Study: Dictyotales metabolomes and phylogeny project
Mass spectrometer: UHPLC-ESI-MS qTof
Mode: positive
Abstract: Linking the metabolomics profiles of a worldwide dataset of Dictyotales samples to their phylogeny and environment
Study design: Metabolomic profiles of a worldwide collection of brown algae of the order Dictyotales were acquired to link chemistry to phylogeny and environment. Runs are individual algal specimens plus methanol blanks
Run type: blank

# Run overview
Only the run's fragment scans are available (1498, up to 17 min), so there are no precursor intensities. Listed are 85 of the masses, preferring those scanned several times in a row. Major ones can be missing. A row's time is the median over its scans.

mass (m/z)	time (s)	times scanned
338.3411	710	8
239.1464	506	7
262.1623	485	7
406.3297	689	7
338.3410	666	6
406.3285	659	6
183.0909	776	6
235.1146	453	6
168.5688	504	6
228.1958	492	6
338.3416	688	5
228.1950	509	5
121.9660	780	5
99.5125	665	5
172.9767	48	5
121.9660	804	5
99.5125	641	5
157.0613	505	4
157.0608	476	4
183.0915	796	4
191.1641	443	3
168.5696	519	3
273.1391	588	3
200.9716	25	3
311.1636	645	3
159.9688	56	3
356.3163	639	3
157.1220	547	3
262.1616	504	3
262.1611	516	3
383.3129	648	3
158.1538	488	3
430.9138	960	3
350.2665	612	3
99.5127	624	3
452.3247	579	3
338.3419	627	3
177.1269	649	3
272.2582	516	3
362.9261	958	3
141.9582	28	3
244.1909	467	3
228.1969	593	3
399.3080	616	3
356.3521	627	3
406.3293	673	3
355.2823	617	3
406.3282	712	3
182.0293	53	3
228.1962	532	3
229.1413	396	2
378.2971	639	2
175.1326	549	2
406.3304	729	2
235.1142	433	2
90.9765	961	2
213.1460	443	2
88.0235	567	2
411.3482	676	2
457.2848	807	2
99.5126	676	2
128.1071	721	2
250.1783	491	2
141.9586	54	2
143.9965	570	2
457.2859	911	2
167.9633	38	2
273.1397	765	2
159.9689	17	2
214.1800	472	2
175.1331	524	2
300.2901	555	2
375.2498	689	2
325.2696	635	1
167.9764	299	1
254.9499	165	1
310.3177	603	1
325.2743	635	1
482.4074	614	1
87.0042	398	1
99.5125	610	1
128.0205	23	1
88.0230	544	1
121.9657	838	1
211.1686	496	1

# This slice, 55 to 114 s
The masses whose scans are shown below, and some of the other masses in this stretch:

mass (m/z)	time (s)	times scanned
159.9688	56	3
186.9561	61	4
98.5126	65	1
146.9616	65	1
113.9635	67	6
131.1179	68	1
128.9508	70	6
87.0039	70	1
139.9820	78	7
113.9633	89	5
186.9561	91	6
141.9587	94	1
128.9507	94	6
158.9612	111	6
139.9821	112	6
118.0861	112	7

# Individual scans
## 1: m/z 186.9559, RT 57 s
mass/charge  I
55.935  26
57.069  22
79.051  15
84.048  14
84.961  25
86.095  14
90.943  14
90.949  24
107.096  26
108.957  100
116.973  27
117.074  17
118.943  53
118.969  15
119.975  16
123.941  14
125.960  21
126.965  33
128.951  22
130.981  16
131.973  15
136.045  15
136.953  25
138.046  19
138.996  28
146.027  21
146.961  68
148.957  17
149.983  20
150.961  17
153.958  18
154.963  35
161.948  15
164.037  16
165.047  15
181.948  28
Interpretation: Likely inorganic or metal-containing ion. This scan alone may not settle the call. (p = 0.78)

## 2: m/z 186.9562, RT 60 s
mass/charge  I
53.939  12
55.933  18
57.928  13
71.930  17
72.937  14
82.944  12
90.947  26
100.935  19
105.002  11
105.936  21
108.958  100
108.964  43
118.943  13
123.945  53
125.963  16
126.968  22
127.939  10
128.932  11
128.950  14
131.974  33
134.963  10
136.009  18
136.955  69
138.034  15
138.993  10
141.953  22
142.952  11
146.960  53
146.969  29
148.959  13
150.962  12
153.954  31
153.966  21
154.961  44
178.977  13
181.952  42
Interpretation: Likely inorganic or metal-containing ion. (p = 0.80)

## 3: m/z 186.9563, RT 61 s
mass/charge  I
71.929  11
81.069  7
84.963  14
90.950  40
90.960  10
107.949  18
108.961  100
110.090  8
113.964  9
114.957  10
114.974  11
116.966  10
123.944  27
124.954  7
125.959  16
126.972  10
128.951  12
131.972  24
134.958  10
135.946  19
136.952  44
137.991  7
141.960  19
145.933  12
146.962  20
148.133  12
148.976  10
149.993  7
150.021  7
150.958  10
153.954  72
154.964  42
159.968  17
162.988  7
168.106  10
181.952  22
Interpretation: Likely inorganic or metal-containing ion. (p = 0.80)

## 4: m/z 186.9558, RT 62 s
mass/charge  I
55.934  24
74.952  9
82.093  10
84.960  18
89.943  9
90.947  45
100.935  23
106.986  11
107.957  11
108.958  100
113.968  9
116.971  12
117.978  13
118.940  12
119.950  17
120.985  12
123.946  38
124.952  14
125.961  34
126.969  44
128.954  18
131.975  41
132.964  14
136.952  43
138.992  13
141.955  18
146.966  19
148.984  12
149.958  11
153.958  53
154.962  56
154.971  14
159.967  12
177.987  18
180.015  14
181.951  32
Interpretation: Likely inorganic or metal-containing ion. (p = 0.65)

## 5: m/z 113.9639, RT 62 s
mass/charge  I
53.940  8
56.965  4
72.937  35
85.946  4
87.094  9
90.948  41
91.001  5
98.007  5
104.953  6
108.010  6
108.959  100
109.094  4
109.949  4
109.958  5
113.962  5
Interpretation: Likely inorganic or metal-containing ion. (p = 0.80)

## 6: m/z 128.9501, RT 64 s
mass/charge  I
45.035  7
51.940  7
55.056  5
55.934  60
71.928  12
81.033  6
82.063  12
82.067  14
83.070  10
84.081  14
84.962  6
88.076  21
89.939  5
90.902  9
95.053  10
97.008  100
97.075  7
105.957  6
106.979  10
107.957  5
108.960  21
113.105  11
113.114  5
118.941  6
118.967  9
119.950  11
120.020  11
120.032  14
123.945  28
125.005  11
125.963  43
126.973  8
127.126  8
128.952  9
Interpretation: Unassigned.

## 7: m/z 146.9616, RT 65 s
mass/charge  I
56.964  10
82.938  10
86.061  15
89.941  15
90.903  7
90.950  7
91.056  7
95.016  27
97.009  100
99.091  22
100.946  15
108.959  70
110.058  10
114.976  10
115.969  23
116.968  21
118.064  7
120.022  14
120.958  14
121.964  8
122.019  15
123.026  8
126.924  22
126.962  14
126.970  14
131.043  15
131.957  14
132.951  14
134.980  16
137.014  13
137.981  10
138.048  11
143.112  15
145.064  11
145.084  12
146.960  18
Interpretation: No confident match or formula.

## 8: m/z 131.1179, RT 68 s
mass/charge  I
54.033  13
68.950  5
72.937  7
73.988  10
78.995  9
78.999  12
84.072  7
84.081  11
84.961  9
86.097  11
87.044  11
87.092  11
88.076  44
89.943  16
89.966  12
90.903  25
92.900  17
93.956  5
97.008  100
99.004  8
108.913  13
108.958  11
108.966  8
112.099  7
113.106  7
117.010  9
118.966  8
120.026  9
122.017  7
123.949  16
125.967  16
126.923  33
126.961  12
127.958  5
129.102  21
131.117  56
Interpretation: Ion C6H15N2O+, likely [M+H]+ of C6H14N2O; structure open. Some main peaks are unassigned, so the spectrum may be mixed.

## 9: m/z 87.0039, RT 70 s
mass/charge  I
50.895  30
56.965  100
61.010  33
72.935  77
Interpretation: Likely inorganic or metal-containing ion. (p = 0.65)

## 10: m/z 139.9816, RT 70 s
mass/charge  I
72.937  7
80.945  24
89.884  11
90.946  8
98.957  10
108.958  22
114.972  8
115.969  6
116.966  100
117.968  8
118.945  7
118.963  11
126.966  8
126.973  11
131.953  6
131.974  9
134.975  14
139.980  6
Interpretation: Likely inorganic or metal-containing ion. (p = 0.65)

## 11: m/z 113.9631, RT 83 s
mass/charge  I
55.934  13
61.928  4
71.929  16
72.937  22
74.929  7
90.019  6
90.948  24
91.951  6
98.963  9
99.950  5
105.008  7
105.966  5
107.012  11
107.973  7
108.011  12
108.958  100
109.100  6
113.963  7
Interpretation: Likely inorganic or metal-containing ion. (p = 0.80)

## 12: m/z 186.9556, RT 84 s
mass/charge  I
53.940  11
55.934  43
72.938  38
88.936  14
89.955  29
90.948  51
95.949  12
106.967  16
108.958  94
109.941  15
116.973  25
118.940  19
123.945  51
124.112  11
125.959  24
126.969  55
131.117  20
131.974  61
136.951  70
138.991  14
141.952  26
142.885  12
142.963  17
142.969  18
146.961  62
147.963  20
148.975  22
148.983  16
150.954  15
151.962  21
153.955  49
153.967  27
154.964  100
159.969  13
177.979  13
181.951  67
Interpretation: Likely inorganic or metal-containing ion. (p = 0.80)

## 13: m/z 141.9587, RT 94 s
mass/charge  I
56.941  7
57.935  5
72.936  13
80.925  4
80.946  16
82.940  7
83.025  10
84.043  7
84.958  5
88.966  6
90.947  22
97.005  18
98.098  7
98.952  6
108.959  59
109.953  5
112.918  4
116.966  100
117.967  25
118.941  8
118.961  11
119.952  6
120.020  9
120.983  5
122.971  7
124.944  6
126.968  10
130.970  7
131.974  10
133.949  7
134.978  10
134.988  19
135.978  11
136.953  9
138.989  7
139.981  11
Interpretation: Likely inorganic or metal-containing ion. (p = 0.65)

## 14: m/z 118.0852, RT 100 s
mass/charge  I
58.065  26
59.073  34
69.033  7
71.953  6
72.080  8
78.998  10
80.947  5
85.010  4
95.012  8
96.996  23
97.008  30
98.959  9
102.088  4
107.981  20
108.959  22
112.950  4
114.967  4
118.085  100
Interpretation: Precursor loses CH2O2 to 72.080, C2H4O2 to 58.065.

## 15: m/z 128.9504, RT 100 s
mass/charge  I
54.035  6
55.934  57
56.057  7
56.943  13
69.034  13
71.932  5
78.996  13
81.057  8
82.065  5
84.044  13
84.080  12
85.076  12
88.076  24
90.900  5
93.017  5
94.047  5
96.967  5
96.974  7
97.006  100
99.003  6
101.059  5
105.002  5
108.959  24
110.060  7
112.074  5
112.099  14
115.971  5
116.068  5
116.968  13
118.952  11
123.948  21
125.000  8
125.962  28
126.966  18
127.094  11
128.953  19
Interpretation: Unassigned.

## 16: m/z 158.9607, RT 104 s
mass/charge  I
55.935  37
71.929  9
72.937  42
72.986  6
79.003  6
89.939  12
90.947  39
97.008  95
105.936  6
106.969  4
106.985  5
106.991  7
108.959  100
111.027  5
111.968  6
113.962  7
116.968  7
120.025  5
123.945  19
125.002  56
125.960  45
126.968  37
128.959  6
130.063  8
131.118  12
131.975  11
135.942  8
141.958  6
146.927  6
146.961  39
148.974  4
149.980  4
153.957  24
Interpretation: Likely inorganic or metal-containing ion. (p = 0.80)

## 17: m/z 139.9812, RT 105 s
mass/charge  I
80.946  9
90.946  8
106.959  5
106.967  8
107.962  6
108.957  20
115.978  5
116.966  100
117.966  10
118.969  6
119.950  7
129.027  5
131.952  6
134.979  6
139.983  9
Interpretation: Likely inorganic or metal-containing ion. (p = 0.65)

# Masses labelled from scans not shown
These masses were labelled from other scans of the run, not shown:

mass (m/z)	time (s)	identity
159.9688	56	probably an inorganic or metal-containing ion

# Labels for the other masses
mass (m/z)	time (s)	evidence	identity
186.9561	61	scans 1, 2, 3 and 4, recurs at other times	probably an inorganic or metal-containing ion (perhaps background, or a peak's tail)
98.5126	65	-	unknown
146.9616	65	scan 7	unknown
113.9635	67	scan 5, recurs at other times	probably an inorganic or metal-containing ion (perhaps background, or a peak's tail)
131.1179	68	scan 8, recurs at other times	probably C6H14N2O [M+H]+ (the spectrum may be mixed) (perhaps background, or a peak's tail)
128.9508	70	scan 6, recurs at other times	unknown (perhaps background, or a peak's tail)
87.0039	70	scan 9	probably an inorganic or metal-containing ion
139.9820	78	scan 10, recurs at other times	probably an inorganic or metal-containing ion (perhaps background, or a peak's tail)
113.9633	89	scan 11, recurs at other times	probably an inorganic or metal-containing ion (perhaps background, or a peak's tail)
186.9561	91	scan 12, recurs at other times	probably an inorganic or metal-containing ion (perhaps background, or a peak's tail)
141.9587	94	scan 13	probably an inorganic or metal-containing ion
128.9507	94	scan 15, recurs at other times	unknown (perhaps background, or a peak's tail)
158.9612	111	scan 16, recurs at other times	probably an inorganic or metal-containing ion (perhaps background, or a peak's tail)
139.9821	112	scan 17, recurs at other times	probably an inorganic or metal-containing ion (perhaps background, or a peak's tail)
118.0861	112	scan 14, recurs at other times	unknown (perhaps background, or a peak's tail)